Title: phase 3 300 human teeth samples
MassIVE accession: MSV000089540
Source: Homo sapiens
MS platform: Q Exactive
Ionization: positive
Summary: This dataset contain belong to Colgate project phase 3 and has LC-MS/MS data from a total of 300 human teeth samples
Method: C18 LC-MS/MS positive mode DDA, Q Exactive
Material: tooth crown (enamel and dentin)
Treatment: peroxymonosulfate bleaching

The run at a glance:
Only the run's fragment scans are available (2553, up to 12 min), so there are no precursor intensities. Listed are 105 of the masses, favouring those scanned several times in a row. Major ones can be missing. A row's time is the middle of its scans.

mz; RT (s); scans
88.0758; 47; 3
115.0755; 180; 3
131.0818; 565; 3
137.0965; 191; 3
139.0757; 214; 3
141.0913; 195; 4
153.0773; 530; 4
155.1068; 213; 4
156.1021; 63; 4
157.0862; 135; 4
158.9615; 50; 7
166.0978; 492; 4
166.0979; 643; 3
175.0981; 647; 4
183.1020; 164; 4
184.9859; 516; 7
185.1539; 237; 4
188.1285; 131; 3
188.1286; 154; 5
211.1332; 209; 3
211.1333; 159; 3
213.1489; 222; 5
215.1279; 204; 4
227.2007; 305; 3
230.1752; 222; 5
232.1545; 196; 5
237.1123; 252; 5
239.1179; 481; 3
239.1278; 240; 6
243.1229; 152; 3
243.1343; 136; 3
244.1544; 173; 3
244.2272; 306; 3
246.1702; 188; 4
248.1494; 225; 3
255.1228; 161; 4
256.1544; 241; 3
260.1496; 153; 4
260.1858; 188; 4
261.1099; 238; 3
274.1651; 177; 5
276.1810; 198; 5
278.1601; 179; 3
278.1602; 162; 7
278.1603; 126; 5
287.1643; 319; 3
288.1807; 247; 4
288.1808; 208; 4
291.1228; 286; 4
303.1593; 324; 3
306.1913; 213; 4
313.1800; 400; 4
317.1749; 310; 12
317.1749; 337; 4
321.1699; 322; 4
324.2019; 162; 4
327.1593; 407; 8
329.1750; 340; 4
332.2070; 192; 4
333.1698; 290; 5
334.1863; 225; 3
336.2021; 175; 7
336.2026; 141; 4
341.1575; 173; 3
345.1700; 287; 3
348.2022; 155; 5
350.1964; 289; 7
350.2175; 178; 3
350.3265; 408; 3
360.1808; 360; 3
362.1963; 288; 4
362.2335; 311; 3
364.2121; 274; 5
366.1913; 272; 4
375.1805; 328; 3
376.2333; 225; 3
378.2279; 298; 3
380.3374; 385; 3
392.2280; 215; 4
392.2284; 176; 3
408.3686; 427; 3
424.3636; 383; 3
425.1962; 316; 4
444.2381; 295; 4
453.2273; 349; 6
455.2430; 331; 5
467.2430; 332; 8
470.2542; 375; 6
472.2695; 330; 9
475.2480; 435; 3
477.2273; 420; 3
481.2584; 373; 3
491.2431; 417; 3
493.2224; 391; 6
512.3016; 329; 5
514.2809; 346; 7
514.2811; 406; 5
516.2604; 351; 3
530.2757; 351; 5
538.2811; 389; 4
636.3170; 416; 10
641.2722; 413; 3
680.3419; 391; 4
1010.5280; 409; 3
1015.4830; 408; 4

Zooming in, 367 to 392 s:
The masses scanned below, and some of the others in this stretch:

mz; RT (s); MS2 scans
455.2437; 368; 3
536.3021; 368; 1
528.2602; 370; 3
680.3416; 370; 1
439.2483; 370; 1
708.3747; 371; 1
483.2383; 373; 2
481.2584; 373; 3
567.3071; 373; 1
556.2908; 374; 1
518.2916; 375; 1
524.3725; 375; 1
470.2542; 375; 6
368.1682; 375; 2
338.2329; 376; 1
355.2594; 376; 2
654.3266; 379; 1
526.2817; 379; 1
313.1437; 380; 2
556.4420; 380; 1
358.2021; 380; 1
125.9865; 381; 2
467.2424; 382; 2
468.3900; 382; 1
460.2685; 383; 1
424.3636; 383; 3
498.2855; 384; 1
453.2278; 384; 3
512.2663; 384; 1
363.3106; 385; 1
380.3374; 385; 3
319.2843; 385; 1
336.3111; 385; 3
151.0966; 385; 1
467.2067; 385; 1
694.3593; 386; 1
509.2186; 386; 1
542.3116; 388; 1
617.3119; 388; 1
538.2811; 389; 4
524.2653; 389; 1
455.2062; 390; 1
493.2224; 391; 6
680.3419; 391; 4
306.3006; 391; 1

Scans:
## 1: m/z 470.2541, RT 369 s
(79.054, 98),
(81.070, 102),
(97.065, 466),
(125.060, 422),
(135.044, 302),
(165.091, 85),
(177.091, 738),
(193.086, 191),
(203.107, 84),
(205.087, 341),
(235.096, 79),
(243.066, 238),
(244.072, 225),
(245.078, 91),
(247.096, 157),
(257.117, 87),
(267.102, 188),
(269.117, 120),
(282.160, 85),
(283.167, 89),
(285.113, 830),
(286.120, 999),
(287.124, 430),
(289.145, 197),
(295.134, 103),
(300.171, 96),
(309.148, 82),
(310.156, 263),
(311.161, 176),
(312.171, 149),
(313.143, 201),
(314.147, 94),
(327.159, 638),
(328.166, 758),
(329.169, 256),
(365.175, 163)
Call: Ion C27H36NO6+, likely [M+NH4]+ of C27H32O6; structure open. Estimated probability 0.86.
Peak assignments:
- m/z 365.175 C23H25O4+ (C4H11NO2 lost)
- m/z 327.159 C20H23O4+ (C7H13NO2 lost)
- m/z 313.143 C19H21O4+ (C8H15NO2 lost)
- m/z 312.171 C20H24O3+•
- m/z 310.156 C20H22O3+•
- m/z 309.148 C20H21O3+ (C7H15NO3 lost)
- m/z 295.134 C19H19O3+ (C8H17NO3 lost)
- m/z 289.145 C17H21O4+ (C10H15NO2 lost)
- m/z 286.120 C17H18O4+•
- m/z 285.113 C17H17O4+ (C10H19NO2 lost)
- m/z 269.117 C17H17O3+
- m/z 267.102 C17H15O3+
- m/z 257.117 C16H17O3+
- m/z 247.096 C14H15O4+
- m/z 244.072 C14H12O4+•
- m/z 243.066 C14H11O4+
- m/z 235.096 C13H15O4+
- m/z 205.087 C12H13O3+
- m/z 203.107 C13H15O2+
- m/z 193.086 C11H13O3+
- m/z 177.091 C11H13O2+
- m/z 165.091 C10H13O2+
- m/z 135.044 C8H7O2+
- m/z 125.060 C7H9O2+
- m/z 97.065 C6H9O+
- m/z 81.070 C6H9+
- m/z 79.054 C6H7+

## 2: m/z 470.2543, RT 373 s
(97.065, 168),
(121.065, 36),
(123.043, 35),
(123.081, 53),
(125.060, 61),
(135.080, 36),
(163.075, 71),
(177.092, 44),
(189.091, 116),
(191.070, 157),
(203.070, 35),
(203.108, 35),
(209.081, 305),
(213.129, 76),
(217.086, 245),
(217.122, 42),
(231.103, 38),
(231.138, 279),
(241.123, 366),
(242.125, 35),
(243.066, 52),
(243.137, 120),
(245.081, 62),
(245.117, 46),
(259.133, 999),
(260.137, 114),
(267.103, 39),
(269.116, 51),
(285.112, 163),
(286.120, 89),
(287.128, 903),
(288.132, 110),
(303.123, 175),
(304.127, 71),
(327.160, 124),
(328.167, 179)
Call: Ion C27H36NO6+, likely [M+NH4]+ of C27H32O6; structure open. Estimated probability 0.74.
Peak assignments:
- m/z 328.167 C20H24O4+•
- m/z 327.160 C20H23O4+ (C7H13NO2 lost)
- m/z 303.123 C17H19O5+ (C10H17NO lost)
- m/z 287.128 C17H19O4+ (C10H17NO2 lost)
- m/z 285.112 C17H17O4+ (C10H19NO2 lost)
- m/z 269.116 C17H17O3+
- m/z 259.133 C16H19O3+
- m/z 245.117 C15H17O3+
- m/z 245.081 C14H13O4+
- m/z 243.137 C16H19O2+
- m/z 243.066 C14H11O4+
- m/z 241.123 C16H17O2+
- m/z 231.138 C15H19O2+
- m/z 217.122 C14H17O2+
- m/z 217.086 C13H13O3+
- m/z 213.129 C15H17O+
- m/z 209.081 C11H13O4+
- m/z 191.070 C11H11O3+
- m/z 189.091 C12H13O2+
- m/z 177.092 C11H13O2+
- m/z 163.075 C10H11O2+
- m/z 125.060 C7H9O2+
- m/z 97.065 C6H9O+

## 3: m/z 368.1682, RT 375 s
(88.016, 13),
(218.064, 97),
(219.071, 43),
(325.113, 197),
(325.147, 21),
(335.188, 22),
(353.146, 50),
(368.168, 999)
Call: Ion C22H26NO2S+, likely [M+H]+ of C22H25NO2S; structure open. Estimated probability 0.78.
Peak assignments:
- m/z 368.168 C22H26NO2S+ precursor
- m/z 353.146 C21H23NO2S+•
- m/z 335.188 C22H25NO2+•
- m/z 325.113 C19H19NO2S+•
- m/z 219.071 C12H13NOS+•
- m/z 218.064 C12H12NOS+ (C10H14O lost)

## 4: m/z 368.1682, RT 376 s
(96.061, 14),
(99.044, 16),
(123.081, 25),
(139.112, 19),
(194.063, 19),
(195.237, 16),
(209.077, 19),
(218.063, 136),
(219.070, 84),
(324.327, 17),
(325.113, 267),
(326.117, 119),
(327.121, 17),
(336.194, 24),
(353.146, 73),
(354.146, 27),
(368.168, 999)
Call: Ion C22H26NO2S+, likely [M+H]+ of C22H25NO2S; structure open. A better scan would help confirm this. Estimated probability 0.75.
Peak assignments:
- m/z 368.168 C22H26NO2S+ precursor
- m/z 353.146 C21H23NO2S+•
- m/z 325.113 C19H19NO2S+•
- m/z 218.063 C12H12NOS+ (C10H14O lost)
- m/z 194.063 C10H12NOS+ (C12H14O lost)
- m/z 139.112 C9H15O+
- m/z 99.044 C5H7O2+

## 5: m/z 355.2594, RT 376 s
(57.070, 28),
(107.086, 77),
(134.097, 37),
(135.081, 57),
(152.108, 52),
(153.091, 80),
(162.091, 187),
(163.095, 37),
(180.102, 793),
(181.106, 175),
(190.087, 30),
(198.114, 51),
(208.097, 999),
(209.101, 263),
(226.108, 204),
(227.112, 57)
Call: Ion C19H35N2O4+, likely [M+NH4]+ of C19H31NO4; structure open. Much of the strong signal is not assigned to this ion.

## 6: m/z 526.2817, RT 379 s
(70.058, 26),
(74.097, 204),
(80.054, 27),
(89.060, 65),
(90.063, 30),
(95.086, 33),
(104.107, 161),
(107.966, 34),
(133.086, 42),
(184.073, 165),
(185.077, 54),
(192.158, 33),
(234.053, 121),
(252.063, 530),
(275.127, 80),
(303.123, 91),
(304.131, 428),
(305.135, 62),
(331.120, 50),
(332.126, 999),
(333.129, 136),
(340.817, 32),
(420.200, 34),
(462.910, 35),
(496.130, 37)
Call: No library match. No formula scored well. Fragments with one fitting formula: 104.107 C5H14NO+, 89.060 C4H9O2+, 74.097 C4H12N+.

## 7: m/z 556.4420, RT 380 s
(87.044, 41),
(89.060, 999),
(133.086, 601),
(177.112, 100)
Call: Likely Octaethylene glycol monododecyl ether, CCCCCCCCCCCCOCCOCCOCCOCCOCCOCCOCCOCCO or a close isomer (C28H58O9, [M+NH4]+). Estimated probability 0.73. Likely class: Organooxygen compounds.
Peak assignments:
- m/z 177.112 C8H17O4+
- m/z 133.086 C6H13O3+
- m/z 89.060 C4H9O2+
- m/z 87.044 C4H7O2+

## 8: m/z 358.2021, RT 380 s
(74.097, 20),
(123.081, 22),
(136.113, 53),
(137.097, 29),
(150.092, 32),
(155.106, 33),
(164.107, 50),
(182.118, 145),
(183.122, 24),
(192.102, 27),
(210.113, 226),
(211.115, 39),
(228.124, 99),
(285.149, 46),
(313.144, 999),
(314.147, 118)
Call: Tentative composition C21H28NO4+. Estimated probability 0.81.
Peak assignments:
- m/z 313.144 C19H21O4+ (C2H7N lost)
- m/z 285.149 C18H21O3+ (C3H7NO lost)
- m/z 228.124 C11H18NO4+ (C10H10 lost)
- m/z 210.113 C11H16NO3+ (C10H12O lost)
- m/z 182.118 C10H16NO2+ (C11H12O2 lost)
- m/z 164.107 C10H14NO+ (C11H14O3 lost)
- m/z 136.113 C9H14N+

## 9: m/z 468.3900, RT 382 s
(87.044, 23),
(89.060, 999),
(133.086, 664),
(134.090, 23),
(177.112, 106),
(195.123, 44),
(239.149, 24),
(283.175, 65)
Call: Ion C24H54NO7+, likely [M+NH4]+ of C24H50O7; structure open. Estimated probability 0.89. Likely class: Organooxygen compounds.
Structure candidates for C24H50O7 [M+NH4]+, most likely first:
- Hexaethylene glycol monododecyl ether, CCCCCCCCCCCCOCCOCCOCCOCCOCCOCCO: 15%
- CCCCCCCCCCC(C)OCCOCCOCCOCCOCCOCCO (in silico): 5%
- CCCCCCCC(CCCC)OCCOCCOCCOCCOCCOCCO: 4%
- something else: 76%
Peak assignments:
- m/z 283.175 C12H27O7+ (C12H27N lost)
- m/z 195.123 C8H19O5+

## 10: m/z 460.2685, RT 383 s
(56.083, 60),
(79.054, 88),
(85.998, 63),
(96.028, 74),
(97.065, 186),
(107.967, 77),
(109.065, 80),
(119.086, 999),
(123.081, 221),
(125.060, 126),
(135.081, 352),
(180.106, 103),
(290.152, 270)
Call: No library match. No formula scored well. Fragments with one fitting formula: 135.081 C9H11O+, 125.060 C7H9O2+, 119.086 C9H11+, 109.065 C7H9O+, 97.065 C6H9O+, 79.054 C6H7+.

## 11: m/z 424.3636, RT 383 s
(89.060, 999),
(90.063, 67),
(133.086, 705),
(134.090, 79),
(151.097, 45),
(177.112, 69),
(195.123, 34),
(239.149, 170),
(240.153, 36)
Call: Likely Laureth-5, CCCCCCCCCCCCOCCOCCOCCOCCOCCO or a close isomer (C22H46O6, [M+NH4]+). Estimated probability 0.78. Likely class: Organooxygen compounds.
Structure candidates for C22H46O6 [M+NH4]+, most likely first:
- Laureth-5, CCCCCCCCCCCCOCCOCCOCCOCCOCCO: 49%
- CCCCCCCCCCC(C)OCCOCCOCCOCCOCCO: 17%
- CCCCCCCCCC(CC)OCCOCCOCCOCCOCCO: 9%
- CCCCCCCC(CCCC)OCCOCCOCCOCCOCCO: 4%
- something else: 21%
Peak assignments:
- m/z 239.149 C10H23O6+ (C12H27N lost)
- m/z 151.097 C6H15O4+

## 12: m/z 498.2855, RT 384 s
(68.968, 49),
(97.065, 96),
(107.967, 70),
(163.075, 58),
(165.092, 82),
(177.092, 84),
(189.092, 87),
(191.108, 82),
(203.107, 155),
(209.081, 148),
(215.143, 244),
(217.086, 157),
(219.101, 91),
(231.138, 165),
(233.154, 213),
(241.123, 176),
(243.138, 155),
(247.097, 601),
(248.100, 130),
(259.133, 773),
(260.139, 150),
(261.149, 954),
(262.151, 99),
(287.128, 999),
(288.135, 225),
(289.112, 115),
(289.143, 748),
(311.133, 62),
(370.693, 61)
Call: Tentative composition C29H40NO6+. Estimated probability 0.81.
Peak assignments:
- m/z 289.143 C17H21O4+
- m/z 288.135 C17H20O4+•
- m/z 287.128 C17H19O4+
- m/z 261.149 C16H21O3+
- m/z 259.133 C16H19O3+
- m/z 247.097 C14H15O4+
- m/z 243.138 C16H19O2+
- m/z 241.123 C16H17O2+
- m/z 233.154 C15H21O2+
- m/z 231.138 C15H19O2+
- m/z 219.101 C13H15O3+
- m/z 217.086 C13H13O3+
- m/z 215.143 C15H19O+
- m/z 209.081 C11H13O4+
- m/z 203.107 C13H15O2+
- m/z 191.108 C12H15O2+
- m/z 189.092 C12H13O2+
- m/z 177.092 C11H13O2+
- m/z 165.092 C10H13O2+
- m/z 163.075 C10H11O2+
- m/z 97.065 C6H9O+

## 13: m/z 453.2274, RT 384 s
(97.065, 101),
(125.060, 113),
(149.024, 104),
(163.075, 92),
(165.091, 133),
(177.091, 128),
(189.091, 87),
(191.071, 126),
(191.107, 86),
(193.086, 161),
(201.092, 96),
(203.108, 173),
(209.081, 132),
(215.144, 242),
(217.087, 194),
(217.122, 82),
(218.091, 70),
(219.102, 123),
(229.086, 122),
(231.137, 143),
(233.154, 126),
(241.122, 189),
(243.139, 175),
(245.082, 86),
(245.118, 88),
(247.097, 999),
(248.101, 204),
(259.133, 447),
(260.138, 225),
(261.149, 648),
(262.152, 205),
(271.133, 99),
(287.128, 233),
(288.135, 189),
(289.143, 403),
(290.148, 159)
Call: Tentative composition C27H33O6+. Estimated probability 0.67.
Peak assignments:
- m/z 289.143 C17H21O4+ (C10H12O2 lost)
- m/z 288.135 C17H20O4+•
- m/z 287.128 C17H19O4+ (C10H14O2 lost)
- m/z 271.133 C17H19O3+ (C10H14O3 lost)
- m/z 261.149 C16H21O3+ (C11H12O3 lost)
- m/z 259.133 C16H19O3+ (C11H14O3 lost)
- m/z 247.097 C14H15O4+
- m/z 245.118 C15H17O3+
- m/z 245.082 C14H13O4+
- m/z 243.139 C16H19O2+
- m/z 241.122 C16H17O2+
- m/z 233.154 C15H21O2+
- m/z 231.137 C15H19O2+
- m/z 229.086 C14H13O3+
- m/z 219.102 C13H15O3+
- m/z 217.122 C14H17O2+
- m/z 217.087 C13H13O3+
- m/z 215.144 C15H19O+
- m/z 209.081 C11H13O4+
- m/z 203.108 C13H15O2+
- m/z 201.092 C13H13O2+
- m/z 193.086 C11H13O3+
- m/z 191.107 C12H15O2+
- m/z 191.071 C11H11O3+
- m/z 189.091 C12H13O2+
- m/z 177.091 C11H13O2+
- m/z 165.091 C10H13O2+
- m/z 163.075 C10H11O2+
- m/z 149.024 C8H5O3+
- m/z 125.060 C7H9O2+
- m/z 97.065 C6H9O+

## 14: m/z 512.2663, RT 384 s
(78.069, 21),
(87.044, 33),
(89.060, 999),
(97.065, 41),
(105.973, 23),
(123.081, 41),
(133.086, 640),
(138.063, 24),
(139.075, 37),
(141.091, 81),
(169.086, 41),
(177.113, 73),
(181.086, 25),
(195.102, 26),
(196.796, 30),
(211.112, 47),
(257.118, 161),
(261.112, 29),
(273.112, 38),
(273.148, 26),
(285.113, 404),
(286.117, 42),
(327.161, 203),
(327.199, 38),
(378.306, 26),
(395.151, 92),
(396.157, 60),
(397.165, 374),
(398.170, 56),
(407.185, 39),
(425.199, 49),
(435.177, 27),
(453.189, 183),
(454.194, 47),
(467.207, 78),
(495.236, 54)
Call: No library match. Formula candidates: C29H38NO7+ 0.58. If C29H38NO7+: fragment formulas: 495.236 C29H35O7+, 467.207 C27H31O7+, 397.165 C23H25O6+, 395.151 C23H23O6+, 327.161 C20H23O4+, 285.113 C17H17O4+, 257.118 C16H17O3+, 211.112 C15H15O+, 169.086 C9H13O3+, 141.091 C8H13O2+, 97.065 C6H9O+.

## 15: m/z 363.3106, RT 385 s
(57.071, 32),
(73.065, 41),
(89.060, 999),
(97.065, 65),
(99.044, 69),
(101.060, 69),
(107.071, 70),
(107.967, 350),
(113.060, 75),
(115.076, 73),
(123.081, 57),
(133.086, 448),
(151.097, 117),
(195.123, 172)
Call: Tentatively 3,6,9,12-Tetraoxatetracosan-1-ol, CCCCCCCCCCCCOCCOCCOCCOCCO or a related isomer (C20H42O5, [M+H]+). Estimated probability 0.60. Likely class: Organooxygen compounds.
Peak assignments:
- m/z 195.123 C8H19O5+ (C12H24 lost)
- m/z 151.097 C6H15O4+
- m/z 115.076 C6H11O2+
- m/z 113.060 C6H9O2+
- m/z 107.071 C4H11O3+
- m/z 101.060 C5H9O2+
- m/z 99.044 C5H7O2+
- m/z 97.065 C6H9O+
- m/z 73.065 C4H9O+

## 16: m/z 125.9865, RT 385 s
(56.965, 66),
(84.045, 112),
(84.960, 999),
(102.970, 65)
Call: Likely calcium adduct ion: CaC3H4NO2+. Estimated probability 0.65.

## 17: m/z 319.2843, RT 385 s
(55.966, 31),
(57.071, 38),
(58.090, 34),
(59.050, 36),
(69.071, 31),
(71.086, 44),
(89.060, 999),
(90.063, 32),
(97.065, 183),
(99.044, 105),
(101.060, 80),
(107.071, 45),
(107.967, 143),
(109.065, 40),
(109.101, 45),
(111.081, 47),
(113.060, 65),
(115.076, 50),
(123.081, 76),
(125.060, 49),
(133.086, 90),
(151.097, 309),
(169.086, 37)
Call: Tentatively Triethylene Glycol Monododecyl Ether, CCCCCCCCCCCCOCCOCCOCCO or a related isomer (C18H38O4, [M+H]+). Estimated probability 0.51. Likely class: Organooxygen compounds.
Peak assignments:
- m/z 151.097 C6H15O4+ (C12H24 lost)
- m/z 115.076 C6H11O2+
- m/z 113.060 C6H9O2+
- m/z 111.081 C7H11O+
- m/z 109.101 C8H13+
- m/z 109.065 C7H9O+
- m/z 107.071 C4H11O3+
- m/z 101.060 C5H9O2+
- m/z 99.044 C5H7O2+
- m/z 97.065 C6H9O+
- m/z 71.086 C5H11+

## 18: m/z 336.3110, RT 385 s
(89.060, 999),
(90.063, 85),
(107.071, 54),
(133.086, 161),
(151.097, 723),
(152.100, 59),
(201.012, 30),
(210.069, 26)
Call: Elutes with scan 17, and together they fit one molecule, C18H38O4, as [M+H]+ there and [M+NH4]+ here. Likely Triethylene Glycol Monododecyl Ether, CCCCCCCCCCCCOCCOCCOCCO or a close isomer (C18H38O4, [M+NH4]+). Estimated probability 0.77. Likely class: Organooxygen compounds.
Peak assignments:
- m/z 151.097 C6H15O4+ (C12H27N lost)
- m/z 107.071 C4H11O3+

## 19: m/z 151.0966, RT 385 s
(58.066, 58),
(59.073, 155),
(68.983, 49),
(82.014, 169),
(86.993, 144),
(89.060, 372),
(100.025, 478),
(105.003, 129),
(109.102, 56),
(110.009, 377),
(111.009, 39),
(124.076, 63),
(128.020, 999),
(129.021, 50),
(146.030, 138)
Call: Ion formula C6H15O4+; adduct and structure open. Possibly formed in the source. Much of the strong signal is not assigned to this ion.

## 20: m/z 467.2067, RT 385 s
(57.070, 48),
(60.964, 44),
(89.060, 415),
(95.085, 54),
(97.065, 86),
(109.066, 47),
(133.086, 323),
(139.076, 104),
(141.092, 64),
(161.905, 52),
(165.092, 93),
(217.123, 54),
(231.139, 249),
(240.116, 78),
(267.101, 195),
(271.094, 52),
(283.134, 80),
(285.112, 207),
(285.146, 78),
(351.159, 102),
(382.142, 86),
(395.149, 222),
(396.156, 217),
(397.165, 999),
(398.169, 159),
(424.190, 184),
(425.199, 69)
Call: Precursor ion composition C27H31O7+; no structure assigned.
Peak assignments:
- m/z 425.199 C25H29O6+ (C2H2O lost)
- m/z 424.190 C25H28O6+•
- m/z 397.165 C23H25O6+ (C4H6O lost)
- m/z 396.156 C23H24O6+•
- m/z 395.149 C23H23O6+ (C4H8O lost)
- m/z 351.159 C22H23O4+ (C5H8O3 lost)
- m/z 285.112 C17H17O4+ (C10H14O3 lost)
- m/z 283.134 C18H19O3+ (C9H12O4 lost)
- m/z 267.101 C17H15O3+
- m/z 231.139 C15H19O2+
- m/z 217.123 C14H17O2+
- m/z 165.092 C10H13O2+
- m/z 141.092 C8H13O2+
- m/z 139.076 C8H11O2+
- m/z 97.065 C6H9O+
- m/z 95.085 C7H11+
- m/z 57.070 C4H9+

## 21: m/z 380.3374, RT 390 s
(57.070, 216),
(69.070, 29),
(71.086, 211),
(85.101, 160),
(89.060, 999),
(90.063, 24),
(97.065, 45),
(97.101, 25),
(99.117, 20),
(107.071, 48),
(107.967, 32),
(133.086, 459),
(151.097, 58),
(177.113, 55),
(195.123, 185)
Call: Appears at about the same time as scan 15, and the two masses fit one molecule, C20H42O5, as [M+H]+ there and [M+NH4]+ here. Likely 3,6,9,12-Tetraoxatetracosan-1-ol, CCCCCCCCCCCCOCCOCCOCCOCCO or a close isomer (C20H42O5, [M+NH4]+). Estimated probability 0.80. Likely class: Organooxygen compounds.
Peak assignments:
- m/z 195.123 C8H19O5+ (C12H27N lost)
- m/z 151.097 C6H15O4+
- m/z 107.071 C4H11O3+
- m/z 97.065 C6H9O+
- m/z 85.101 C6H13+
- m/z 71.086 C5H11+
- m/z 57.070 C4H9+

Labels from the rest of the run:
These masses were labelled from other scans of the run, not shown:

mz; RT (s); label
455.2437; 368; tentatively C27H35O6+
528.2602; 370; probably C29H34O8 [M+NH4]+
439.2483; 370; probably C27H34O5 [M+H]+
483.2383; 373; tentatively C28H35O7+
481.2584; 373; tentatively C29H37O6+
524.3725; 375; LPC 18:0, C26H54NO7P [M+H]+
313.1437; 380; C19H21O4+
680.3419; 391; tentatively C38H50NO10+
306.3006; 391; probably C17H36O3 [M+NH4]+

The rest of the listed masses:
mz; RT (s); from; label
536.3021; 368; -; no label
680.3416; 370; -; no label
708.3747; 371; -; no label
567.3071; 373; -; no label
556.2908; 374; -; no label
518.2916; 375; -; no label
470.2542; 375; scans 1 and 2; probably C27H32O6 [M+NH4]+
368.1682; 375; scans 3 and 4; probably C22H25NO2S [M+H]+
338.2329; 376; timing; probably [M+H]+ of the molecule that gives 355.2594 (C19H31NO4)
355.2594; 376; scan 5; probably C19H31NO4 [M+NH4]+ (the spectrum may be mixed)
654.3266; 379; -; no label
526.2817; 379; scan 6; no label
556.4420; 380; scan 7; likely Octaethylene glycol monododecyl ether or an isomer, C28H58O9 [M+NH4]+, usually a lab contaminant
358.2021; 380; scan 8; tentatively C21H28NO4+
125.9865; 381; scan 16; probably a calcium adduct ion
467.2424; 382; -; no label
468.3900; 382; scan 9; probably C24H50O7 [M+NH4]+
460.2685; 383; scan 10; no label
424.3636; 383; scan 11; likely Laureth-5 or an isomer, C22H46O6 [M+NH4]+, usually a lab contaminant
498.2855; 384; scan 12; tentatively C29H40NO6+
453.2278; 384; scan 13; tentatively C27H33O6+
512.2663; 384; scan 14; no label
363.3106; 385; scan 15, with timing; probably [M+H]+ of the molecule that gives 380.3374 (likely 3,6,9,12-Tetraoxatetracosan-1-ol or an isomer), usually a lab contaminant
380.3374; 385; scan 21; likely 3,6,9,12-Tetraoxatetracosan-1-ol or an isomer, C20H42O5 [M+NH4]+, usually a lab contaminant
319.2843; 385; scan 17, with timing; probably [M+H]+ of the molecule that gives 336.3111 (likely Triethylene Glycol Monododecyl Ether or an isomer), usually a lab contaminant
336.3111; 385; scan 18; likely Triethylene Glycol Monododecyl Ether or an isomer, C18H38O4 [M+NH4]+, usually a lab contaminant
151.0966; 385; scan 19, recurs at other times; probably C6H15O4+ (the spectrum may be mixed) (perhaps background, or a peak's tail)
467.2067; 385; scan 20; C27H31O7+
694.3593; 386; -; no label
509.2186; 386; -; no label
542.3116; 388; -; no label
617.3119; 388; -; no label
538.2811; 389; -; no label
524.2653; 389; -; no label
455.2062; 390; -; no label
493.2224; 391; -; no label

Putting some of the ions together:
- At 376 s, 2 masses probably come from one molecule, C19H31NO4: 355.2594 [M+NH4]+ and 338.2329 [M+H]+.
- At 385 s, 2 masses probably come from one molecule, likely 3,6,9,12-Tetraoxatetracosan-1-ol or an isomer (C20H42O5), usually a lab contaminant: 380.3374 [M+NH4]+ and 363.3106 [M+H]+.
- At 385 s, 2 masses probably come from one molecule, likely Triethylene Glycol Monododecyl Ether or an isomer (C18H38O4), usually a lab contaminant: 336.3111 [M+NH4]+ and 319.2843 [M+H]+.